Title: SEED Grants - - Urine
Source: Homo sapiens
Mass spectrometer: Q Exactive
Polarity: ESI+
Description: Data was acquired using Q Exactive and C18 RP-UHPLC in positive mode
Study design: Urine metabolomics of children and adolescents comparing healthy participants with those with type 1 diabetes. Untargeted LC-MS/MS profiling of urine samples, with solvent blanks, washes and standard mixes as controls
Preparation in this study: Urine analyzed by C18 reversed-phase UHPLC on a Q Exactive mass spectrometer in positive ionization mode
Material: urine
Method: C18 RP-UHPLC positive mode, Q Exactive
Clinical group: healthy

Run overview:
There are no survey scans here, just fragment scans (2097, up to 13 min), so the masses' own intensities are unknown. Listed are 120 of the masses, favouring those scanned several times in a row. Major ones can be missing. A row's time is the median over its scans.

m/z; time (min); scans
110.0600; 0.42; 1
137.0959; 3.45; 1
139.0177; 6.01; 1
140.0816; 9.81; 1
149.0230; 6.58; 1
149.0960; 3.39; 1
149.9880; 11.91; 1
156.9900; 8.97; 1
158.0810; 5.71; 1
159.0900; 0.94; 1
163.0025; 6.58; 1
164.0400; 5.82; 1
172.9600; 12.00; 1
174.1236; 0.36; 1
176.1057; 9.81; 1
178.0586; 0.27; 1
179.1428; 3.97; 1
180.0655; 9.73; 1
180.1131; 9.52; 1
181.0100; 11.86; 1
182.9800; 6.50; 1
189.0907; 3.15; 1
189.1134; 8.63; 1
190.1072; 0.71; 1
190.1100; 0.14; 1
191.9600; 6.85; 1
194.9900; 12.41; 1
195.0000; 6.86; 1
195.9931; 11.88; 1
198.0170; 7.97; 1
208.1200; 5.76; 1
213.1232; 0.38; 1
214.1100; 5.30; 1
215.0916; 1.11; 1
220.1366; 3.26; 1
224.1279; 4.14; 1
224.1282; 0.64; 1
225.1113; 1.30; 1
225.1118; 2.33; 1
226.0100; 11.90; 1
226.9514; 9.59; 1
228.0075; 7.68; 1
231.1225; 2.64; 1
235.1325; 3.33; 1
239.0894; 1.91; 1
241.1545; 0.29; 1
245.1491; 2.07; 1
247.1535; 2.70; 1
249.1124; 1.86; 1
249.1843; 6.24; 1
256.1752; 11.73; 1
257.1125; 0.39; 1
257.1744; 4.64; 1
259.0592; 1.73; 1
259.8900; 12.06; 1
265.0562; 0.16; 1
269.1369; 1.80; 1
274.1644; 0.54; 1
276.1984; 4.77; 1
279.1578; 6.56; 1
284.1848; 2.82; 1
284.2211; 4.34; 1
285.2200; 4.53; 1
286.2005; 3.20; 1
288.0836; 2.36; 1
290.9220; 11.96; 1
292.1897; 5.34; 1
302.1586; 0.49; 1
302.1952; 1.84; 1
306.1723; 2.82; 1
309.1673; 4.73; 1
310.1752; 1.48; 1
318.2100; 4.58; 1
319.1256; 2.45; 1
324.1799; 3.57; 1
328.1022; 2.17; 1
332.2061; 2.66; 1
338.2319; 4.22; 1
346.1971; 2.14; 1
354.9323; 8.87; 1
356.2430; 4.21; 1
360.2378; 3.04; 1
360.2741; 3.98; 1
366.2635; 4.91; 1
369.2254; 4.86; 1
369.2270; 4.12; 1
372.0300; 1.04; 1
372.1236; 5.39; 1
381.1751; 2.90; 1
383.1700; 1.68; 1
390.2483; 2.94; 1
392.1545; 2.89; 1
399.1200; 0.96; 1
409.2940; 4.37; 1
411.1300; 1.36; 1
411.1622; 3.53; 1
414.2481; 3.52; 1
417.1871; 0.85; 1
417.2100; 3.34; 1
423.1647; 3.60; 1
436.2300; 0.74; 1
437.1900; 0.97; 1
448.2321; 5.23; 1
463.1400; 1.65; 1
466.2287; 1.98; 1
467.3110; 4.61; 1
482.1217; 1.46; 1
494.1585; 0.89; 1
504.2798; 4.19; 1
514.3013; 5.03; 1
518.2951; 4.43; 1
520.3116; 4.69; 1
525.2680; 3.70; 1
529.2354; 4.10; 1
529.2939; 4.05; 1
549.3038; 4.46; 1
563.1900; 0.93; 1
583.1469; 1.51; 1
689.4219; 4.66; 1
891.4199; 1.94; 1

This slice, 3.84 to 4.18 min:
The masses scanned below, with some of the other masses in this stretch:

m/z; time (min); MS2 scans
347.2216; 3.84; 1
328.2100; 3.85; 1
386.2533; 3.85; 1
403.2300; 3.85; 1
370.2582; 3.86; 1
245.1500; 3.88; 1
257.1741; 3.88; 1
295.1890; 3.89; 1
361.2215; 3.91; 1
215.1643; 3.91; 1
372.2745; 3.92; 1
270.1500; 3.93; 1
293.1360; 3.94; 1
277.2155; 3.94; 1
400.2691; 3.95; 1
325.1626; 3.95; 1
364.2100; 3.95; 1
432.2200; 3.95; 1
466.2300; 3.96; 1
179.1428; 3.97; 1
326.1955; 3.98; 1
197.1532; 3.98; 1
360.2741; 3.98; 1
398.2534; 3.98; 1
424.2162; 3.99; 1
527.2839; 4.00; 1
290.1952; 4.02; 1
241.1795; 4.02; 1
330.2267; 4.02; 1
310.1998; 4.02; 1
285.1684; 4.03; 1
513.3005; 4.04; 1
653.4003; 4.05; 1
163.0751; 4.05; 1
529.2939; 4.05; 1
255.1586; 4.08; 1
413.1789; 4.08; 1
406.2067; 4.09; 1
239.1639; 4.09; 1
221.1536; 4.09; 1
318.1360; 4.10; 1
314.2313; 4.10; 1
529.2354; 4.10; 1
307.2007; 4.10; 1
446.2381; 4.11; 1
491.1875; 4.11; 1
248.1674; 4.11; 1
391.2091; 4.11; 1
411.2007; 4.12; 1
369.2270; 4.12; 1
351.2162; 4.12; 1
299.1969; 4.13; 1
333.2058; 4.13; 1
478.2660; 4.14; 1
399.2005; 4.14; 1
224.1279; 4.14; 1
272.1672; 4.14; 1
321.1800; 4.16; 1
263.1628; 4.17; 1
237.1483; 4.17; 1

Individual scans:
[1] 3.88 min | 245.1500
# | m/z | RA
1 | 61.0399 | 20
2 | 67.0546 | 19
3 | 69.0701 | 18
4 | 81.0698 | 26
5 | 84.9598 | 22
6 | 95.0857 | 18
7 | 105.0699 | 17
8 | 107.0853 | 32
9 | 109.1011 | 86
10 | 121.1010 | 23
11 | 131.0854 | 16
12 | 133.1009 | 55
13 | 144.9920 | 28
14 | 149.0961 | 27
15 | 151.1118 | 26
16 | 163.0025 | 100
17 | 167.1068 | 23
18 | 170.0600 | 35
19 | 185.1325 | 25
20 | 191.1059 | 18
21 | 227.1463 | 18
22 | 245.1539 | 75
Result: Fragments with one fitting formula: 149.0961 C10H13O+, 133.1009 C10H13+, 109.1011 C8H13+, 107.0853 C8H11+, 81.0698 C6H9+. No confident formula. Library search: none.

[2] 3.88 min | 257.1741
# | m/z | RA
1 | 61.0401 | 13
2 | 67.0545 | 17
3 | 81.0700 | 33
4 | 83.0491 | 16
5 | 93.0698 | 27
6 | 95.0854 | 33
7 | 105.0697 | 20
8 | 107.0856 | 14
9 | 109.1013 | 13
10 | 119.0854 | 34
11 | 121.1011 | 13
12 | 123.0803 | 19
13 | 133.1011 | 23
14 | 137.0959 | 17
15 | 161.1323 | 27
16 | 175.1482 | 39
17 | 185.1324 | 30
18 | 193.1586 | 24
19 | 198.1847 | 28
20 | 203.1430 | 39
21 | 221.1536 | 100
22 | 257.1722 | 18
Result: Losses from the precursor: 2 H2O to 221.1536, 3 H2O to 203.1430, CH2O2 + H2O to 193.1586. Fragments: 221.1536 C14H21O2+, 203.1430 C14H19O+, 175.1482 C13H19+. C14H25O4+; most likely C14H24O4 as [M+H]+. No structure assigned.

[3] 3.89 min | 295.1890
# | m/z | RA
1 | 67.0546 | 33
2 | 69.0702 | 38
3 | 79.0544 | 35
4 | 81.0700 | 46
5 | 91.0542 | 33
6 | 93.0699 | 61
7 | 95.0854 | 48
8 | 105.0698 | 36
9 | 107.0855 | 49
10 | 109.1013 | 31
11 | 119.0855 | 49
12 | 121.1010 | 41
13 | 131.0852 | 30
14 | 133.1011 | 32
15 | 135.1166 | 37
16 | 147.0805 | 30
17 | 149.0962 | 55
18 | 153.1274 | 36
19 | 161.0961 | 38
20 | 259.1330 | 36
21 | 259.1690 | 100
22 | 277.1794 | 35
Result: Assigned ions: 259.1690 C17H23O2+, 149.0962 C10H13O+, 119.0855 C9H11+, 107.0855 C8H11+, 95.0854 C7H11+, 93.0699 C7H9+. Composition C17H27O4+; not identified further.

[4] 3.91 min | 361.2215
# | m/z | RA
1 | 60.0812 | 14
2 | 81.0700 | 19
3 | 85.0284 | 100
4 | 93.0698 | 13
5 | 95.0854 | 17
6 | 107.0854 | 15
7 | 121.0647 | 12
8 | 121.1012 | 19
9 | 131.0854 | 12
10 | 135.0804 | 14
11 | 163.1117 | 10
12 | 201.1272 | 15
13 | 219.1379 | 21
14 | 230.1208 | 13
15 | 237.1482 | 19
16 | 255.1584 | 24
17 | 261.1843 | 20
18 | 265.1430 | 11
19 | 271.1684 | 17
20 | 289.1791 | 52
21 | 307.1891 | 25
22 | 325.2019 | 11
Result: Assigned ions: 289.1791 C18H25O3+, 85.0284 C4H5O2+. C18H33O7+; most likely C18H32O7 as [M+H]+. No structure assigned.

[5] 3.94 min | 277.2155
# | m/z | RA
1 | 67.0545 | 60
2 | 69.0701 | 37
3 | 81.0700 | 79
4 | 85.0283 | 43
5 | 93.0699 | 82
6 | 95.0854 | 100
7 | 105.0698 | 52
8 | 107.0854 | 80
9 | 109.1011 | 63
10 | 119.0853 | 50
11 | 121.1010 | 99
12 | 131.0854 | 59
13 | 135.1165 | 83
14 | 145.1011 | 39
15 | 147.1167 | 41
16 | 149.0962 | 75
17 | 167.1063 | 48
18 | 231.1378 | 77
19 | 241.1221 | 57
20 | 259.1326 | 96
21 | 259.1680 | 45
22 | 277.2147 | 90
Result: Peaks explained: 135.1165 C10H15+, 121.1010 C9H13+, 107.0854 C8H11+, 95.0854 C7H11+, 93.0699 C7H9+, 81.0700 C6H9+. Composition C18H29O2+; not identified further.

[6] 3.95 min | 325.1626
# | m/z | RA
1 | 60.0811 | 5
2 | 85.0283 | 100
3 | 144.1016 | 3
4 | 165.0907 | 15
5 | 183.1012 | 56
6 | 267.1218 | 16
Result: Fragments with one fitting formula: 85.0283 C4H5O2+, 60.0811 C3H10N+. Commonly read as 85.0283 (the acylcarnitine marker), though other structures fit. Formula candidates: C17H25O6+, score 0.19. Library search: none.

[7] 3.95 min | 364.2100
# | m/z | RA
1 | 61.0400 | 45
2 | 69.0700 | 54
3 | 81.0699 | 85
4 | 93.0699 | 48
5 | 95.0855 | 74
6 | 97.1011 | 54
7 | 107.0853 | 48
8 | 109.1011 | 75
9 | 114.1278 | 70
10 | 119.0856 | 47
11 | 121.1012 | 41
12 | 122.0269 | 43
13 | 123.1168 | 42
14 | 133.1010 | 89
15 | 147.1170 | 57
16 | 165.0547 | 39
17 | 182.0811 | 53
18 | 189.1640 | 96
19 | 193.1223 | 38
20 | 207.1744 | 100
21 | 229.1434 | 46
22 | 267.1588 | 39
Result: Fragments: 207.1744 C14H23O+, 189.1640 C14H21+, 133.1010 C10H13+, 81.0699 C6H9+. Best ion formula, uncertain: C20H30NO5+.

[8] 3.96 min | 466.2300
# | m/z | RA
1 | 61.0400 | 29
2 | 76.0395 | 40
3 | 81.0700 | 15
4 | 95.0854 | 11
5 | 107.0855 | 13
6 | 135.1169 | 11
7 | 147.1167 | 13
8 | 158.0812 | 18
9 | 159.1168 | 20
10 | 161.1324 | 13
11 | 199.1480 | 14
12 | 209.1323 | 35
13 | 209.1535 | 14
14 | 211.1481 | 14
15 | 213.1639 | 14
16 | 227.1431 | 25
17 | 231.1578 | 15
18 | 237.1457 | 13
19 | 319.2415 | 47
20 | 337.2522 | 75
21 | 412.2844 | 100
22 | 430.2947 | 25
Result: Best ion formula, uncertain: C20H36NO11+. Another ion of the same compound would help confirm this.

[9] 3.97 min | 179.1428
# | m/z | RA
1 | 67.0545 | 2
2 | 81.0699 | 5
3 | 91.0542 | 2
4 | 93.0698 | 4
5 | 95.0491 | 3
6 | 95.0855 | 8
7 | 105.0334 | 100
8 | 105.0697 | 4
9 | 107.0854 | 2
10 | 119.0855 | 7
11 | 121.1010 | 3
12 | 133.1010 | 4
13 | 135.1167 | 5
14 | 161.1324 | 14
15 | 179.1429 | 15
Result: Losses from the precursor: H2O to 161.1324. Assigned ions: 161.1324 C12H17+, 95.0855 C7H11+. Composition C12H19O+; not identified further. Much of the strong signal is not assigned to this ion.

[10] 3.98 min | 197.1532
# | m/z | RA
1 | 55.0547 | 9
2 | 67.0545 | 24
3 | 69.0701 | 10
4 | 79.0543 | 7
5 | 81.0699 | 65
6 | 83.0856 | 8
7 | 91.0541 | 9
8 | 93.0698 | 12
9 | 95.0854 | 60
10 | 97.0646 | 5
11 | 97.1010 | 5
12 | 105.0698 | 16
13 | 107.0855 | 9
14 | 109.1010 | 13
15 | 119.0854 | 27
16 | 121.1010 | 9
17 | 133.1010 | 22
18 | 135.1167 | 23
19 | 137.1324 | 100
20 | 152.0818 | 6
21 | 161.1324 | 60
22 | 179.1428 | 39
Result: Composition C12H21O2+; not identified further.

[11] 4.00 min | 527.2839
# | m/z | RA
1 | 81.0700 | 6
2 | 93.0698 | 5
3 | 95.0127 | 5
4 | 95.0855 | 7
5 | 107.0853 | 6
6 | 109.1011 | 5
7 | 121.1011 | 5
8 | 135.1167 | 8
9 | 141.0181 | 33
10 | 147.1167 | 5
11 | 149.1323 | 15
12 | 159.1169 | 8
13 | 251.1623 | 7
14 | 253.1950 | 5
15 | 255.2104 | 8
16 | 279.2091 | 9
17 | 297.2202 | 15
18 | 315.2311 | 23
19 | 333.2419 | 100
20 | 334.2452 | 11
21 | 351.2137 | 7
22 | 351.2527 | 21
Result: Fragments: 333.2419 C21H33O3+, 315.2311 C21H31O2+, 141.0181 C6H5O4+. C27H43O10+; most likely C27H42O10 as [M+H]+. No structure assigned. Likely class: Steroids and steroid derivatives.
Ranked candidates for C27H42O10 [M+H]+: CC12CC(=O)C3C(CCC4CC(OC5OC(C(=O)O)C(O)C(O)C5O)CCC43C)C1CCC2C(O)CO (0.08); CC12CCC(O)CC1CCC1C2CCC2(C)C1CCC2(O)C(=O)COC1OC(C(=O)O)C(O)C(O)C1O (0.04); other (0.88)

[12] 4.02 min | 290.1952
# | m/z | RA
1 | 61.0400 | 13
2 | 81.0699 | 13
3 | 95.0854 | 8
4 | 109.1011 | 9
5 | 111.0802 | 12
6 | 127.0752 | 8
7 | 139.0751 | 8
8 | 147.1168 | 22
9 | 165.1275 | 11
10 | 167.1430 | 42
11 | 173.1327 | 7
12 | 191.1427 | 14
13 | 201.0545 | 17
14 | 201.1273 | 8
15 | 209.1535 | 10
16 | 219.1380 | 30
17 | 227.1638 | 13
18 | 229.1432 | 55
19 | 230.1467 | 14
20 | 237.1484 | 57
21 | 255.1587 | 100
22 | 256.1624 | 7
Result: Fragments: 255.1587 C14H23O4+, 237.1484 C14H21O3+. C14H28NO5+; most likely C14H24O5 as [M+NH4]+. No structure assigned.

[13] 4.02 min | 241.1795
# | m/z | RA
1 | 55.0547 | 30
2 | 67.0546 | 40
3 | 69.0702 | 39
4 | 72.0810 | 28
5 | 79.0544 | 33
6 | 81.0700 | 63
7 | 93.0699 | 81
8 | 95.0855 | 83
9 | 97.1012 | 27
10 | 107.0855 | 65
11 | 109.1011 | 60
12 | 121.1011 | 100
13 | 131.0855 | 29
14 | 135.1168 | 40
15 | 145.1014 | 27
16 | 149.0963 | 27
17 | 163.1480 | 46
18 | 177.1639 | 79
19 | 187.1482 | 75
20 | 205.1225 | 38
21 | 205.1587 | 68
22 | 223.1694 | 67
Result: Fragment formulas: 177.1639 C13H21+, 121.1011 C9H13+, 95.0855 C7H11+, 93.0699 C7H9+. Composition C14H25O3+; not identified further.

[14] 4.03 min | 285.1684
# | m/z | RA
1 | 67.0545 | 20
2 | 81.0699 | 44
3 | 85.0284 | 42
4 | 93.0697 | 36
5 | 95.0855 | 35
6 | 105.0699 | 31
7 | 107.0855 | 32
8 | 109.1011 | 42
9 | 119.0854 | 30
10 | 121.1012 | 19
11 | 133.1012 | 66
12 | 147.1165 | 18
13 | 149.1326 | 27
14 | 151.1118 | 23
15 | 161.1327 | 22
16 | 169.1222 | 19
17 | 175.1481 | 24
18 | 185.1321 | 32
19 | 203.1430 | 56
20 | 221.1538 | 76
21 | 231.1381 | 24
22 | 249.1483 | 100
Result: Peaks explained: 249.1483 C15H21O3+, 221.1538 C14H21O2+, 203.1430 C14H19O+, 133.1012 C10H13+, 109.1011 C8H13+, 81.0699 C6H9+. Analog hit: a known compound | O=C(O)CCCCCCCCCCC(=O)CCCCC(=O)O | [M+H]+ | delta -30.0470 | -C2H6. That gives C15H24O5 ([M+H]+). Treat the relationship as a lead only.

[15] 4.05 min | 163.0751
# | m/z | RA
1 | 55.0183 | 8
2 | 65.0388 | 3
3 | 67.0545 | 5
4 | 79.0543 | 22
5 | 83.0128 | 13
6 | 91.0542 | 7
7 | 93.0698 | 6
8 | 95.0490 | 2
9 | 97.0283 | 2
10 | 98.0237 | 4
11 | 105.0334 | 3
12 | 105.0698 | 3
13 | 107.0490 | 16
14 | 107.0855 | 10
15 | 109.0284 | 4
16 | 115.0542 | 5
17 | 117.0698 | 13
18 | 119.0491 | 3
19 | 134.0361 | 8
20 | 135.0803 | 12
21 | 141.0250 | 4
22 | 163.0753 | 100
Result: Peaks explained: 117.0698 C9H9+, 107.0490 C7H7O+, 83.0128 C4H3O2+, 79.0543 C6H7+. Composition C10H11O2+; not identified further.

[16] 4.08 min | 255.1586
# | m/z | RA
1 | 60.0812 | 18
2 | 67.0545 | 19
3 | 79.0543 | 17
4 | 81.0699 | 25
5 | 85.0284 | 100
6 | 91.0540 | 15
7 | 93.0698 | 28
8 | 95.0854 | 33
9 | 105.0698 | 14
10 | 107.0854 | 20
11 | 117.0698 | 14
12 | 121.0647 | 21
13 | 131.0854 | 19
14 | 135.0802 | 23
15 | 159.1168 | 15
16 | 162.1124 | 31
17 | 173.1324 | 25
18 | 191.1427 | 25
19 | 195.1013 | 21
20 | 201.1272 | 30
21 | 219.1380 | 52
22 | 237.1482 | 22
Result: Elutes with scan 12, and the two masses fit one molecule, C14H24O5, as [M+NH4]+ there and [M+H-H2O]+ here. That would make the ion C14H23O4+.

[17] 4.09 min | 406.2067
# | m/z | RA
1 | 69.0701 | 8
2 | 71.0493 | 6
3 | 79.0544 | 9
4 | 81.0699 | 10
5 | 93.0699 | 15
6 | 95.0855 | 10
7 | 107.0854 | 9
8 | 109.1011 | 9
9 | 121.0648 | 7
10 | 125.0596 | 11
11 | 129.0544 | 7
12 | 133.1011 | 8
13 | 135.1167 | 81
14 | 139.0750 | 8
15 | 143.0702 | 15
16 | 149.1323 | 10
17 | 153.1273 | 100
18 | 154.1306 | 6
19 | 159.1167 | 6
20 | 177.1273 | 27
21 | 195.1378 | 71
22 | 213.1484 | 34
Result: Assigned ions: 213.1484 C12H21O3+, 195.1378 C12H19O2+, 177.1273 C12H17O+, 153.1273 C10H17O+, 135.1167 C10H15+, 93.0699 C7H9+. C18H32NO9+; most likely C18H28O9 as [M+NH4]+. No structure assigned.

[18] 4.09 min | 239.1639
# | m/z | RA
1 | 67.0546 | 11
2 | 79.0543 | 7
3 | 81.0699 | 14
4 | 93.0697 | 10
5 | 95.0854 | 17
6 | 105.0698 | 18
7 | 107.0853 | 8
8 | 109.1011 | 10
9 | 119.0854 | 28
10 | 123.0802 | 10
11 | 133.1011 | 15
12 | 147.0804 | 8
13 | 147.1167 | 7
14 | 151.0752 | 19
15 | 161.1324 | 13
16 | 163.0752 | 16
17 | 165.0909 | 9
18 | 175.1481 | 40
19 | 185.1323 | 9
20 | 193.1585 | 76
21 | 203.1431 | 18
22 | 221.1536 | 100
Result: Losses: H2O (water) to 221.1536, CH2O2 (formic acid (or H2O + CO)) to 193.1585. Tentative: 3,4-Dimethyl-5-pentyl-2-furanpropanoic acid (C14H22O3, [M+H]+), C(C)CCCc1oc(CCC(=O)O)c(C)c1C, or a close isomer.

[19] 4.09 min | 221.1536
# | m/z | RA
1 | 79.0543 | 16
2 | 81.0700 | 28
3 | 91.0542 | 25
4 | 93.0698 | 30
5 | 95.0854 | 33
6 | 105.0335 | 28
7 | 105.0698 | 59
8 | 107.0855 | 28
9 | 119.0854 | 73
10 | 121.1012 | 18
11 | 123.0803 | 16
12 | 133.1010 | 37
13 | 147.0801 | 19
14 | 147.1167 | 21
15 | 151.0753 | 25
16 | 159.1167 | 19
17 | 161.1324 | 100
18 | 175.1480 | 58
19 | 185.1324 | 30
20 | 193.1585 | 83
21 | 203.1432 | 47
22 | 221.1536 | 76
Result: Appears at about the same time as scan 18, and the two masses fit one molecule, C14H22O3, as [M+H]+ there and [M+H-H2O]+ here. That would make the ion C14H21O2+.

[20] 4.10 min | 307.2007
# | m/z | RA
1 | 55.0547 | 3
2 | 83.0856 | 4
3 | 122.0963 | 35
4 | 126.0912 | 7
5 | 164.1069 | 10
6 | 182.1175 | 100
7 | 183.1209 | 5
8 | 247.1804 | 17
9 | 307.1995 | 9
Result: Fragments: 247.1804 C15H23N2O+, 182.1175 C10H16NO2+, 122.0963 C8H12N+. Best ion formula, uncertain: C17H27N2O3+.

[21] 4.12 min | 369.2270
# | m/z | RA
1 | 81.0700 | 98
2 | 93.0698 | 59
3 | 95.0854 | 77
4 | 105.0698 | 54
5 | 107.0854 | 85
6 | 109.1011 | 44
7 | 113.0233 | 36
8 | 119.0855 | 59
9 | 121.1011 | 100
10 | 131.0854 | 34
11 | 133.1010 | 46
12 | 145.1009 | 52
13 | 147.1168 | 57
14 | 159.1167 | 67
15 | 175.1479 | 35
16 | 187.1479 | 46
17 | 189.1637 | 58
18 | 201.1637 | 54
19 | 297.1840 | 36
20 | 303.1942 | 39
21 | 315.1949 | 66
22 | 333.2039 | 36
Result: Losses from the precursor: 3 H2O to 315.1949, C6H12O6 to 189.1637. Fragment formulas: 121.1011 C9H13+, 81.0700 C6H9+. C20H33O6+; most likely C20H32O6 as [M+H]+. No structure assigned. Likely class: Prenol lipids.

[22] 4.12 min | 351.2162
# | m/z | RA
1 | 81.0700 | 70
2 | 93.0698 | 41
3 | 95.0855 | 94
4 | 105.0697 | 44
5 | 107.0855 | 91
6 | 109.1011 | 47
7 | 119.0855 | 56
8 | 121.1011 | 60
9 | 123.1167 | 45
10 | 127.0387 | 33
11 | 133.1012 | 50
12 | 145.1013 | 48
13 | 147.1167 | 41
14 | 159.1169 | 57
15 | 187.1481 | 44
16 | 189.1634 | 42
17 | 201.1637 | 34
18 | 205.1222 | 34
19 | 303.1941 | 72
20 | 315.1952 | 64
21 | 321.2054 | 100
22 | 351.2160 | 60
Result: Assigned ions: 321.2054 C19H29O4+, 303.1941 C19H27O3+, 107.0855 C8H11+, 95.0855 C7H11+. Composition C20H31O5+; not identified further.

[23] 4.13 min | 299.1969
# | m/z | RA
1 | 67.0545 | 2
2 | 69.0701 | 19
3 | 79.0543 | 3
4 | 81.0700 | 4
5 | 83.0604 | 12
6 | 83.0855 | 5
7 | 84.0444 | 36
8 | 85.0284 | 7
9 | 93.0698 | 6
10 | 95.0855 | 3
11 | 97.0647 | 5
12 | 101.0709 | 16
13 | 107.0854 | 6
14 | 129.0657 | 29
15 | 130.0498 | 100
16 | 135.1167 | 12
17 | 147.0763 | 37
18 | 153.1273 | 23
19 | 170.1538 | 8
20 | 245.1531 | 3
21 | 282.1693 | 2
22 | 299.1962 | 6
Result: Assigned product ions: 147.0763 C5H11N2O3+, 130.0498 C5H8NO3+, 84.0444 C4H6NO+. Composition C15H27N2O4+; not identified further.

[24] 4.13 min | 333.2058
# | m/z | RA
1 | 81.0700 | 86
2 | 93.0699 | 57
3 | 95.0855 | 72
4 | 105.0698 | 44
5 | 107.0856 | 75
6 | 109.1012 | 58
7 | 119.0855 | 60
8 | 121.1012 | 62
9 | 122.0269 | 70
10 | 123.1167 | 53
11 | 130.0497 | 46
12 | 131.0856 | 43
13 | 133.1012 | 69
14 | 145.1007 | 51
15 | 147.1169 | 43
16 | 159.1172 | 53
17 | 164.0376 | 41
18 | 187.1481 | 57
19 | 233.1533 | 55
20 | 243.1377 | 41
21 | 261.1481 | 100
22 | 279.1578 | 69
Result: Appears at about the same time as scan 21, and together they fit one molecule, C20H32O6, as [M+H]+ there and [M+H-2H2O]+ here. The ion is then C20H29O4+.

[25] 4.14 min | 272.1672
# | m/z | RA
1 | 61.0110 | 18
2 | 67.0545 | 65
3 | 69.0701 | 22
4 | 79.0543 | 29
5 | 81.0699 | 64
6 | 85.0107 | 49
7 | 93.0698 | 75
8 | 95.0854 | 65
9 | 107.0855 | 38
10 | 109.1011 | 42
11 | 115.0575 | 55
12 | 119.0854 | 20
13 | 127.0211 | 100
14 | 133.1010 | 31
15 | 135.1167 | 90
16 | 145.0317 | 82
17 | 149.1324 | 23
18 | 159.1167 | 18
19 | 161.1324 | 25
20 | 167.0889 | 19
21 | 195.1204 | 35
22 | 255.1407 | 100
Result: Peaks explained: 255.1407 C14H23O2S+, 135.1167 C10H15+, 127.0211 C6H7OS+. Composition C14H26NO2S+; not identified further.

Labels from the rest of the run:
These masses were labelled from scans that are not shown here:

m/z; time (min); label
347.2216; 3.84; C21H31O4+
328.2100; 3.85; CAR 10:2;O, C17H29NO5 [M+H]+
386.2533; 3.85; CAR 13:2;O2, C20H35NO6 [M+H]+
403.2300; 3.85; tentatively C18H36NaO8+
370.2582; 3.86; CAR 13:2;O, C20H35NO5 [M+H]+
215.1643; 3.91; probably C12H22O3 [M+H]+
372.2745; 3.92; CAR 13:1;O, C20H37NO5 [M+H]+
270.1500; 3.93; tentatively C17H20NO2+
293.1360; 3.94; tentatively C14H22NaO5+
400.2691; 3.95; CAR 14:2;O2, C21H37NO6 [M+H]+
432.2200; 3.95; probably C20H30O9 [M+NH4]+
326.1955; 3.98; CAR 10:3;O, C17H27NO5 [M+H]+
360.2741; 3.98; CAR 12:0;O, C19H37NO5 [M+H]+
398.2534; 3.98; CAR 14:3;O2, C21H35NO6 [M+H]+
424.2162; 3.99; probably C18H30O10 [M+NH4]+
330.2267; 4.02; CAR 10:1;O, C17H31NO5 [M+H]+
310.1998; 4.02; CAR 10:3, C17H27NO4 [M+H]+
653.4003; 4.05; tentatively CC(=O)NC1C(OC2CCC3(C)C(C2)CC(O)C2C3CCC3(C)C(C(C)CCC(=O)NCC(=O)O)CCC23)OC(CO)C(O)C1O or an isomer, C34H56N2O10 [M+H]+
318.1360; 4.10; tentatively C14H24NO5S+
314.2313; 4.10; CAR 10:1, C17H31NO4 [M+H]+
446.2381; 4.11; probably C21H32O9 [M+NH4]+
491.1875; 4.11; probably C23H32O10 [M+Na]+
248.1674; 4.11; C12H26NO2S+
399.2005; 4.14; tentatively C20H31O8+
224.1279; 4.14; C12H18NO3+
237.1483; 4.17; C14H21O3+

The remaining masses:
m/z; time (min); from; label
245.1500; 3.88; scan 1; unknown
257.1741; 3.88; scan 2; probably C14H24O4 [M+H]+
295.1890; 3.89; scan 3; C17H27O4+
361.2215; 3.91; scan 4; probably C18H32O7 [M+H]+
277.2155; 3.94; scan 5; C18H29O2+
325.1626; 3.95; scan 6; unknown
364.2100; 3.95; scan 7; tentatively C20H30NO5+
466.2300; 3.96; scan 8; tentatively C20H36NO11+
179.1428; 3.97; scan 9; probably C12H19O+ (the spectrum may be mixed)
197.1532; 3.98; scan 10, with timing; probably [M+H-H2O]+ of the molecule that gives 215.1643 (C12H22O3)
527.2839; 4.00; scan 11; probably C27H42O10 [M+H]+
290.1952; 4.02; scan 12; probably C14H24O5 [M+NH4]+
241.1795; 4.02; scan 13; C14H25O3+
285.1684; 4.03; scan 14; probably C15H24O5 [M+H]+
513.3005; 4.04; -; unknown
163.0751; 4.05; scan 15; C10H11O2+
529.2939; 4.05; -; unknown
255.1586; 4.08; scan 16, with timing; probably [M+H-H2O]+ of the molecule that gives 290.1952 (C14H24O5)
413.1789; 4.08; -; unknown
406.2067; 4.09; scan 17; probably C18H28O9 [M+NH4]+
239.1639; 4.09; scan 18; tentatively 3,4-Dimethyl-5-pentyl-2-furanpropanoic acid or an isomer, C14H22O3 [M+H]+
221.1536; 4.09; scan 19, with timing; probably [M+H-H2O]+ of the molecule that gives 239.1639 (tentatively 3,4-Dimethyl-5-pentyl-2-furanpropanoic acid or an isomer)
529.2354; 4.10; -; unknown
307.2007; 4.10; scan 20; tentatively C17H27N2O3+
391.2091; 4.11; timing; probably [M+Na]+ of the molecule that gives 369.2270 (C20H32O6)
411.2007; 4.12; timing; probably [M+H-H2O]+ of the molecule that gives 446.2381 (C21H32O9)
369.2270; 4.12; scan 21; probably C20H32O6 [M+H]+
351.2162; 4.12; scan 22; C20H31O5+
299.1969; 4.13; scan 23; C15H27N2O4+
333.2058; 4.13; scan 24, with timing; probably [M+H-2H2O]+ of the molecule that gives 369.2270 (C20H32O6)
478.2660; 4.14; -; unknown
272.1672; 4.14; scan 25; C14H26NO2S+
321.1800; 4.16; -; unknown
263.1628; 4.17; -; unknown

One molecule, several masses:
- At 3.91 min, 2 masses probably come from one molecule, C12H22O3: 215.1643 [M+H]+ and 197.1532 [M+H-H2O]+.
- At 4.02 min, 2 masses probably come from one molecule, C14H24O5: 290.1952 [M+NH4]+ and 255.1586 [M+H-H2O]+.
- At 4.09 min, 2 masses probably come from one molecule, tentatively 3,4-Dimethyl-5-pentyl-2-furanpropanoic acid or an isomer (C14H22O3): 239.1639 [M+H]+ and 221.1536 [M+H-H2O]+.
- At 4.11 min, 2 masses probably come from one molecule, C21H32O9: 446.2381 [M+NH4]+ and 411.2007 [M+H-H2O]+.
- At 4.12 min, 3 masses probably come from one molecule, C20H32O6: 369.2270 [M+H]+, 391.2091 [M+Na]+ and 333.2058 [M+H-2H2O]+.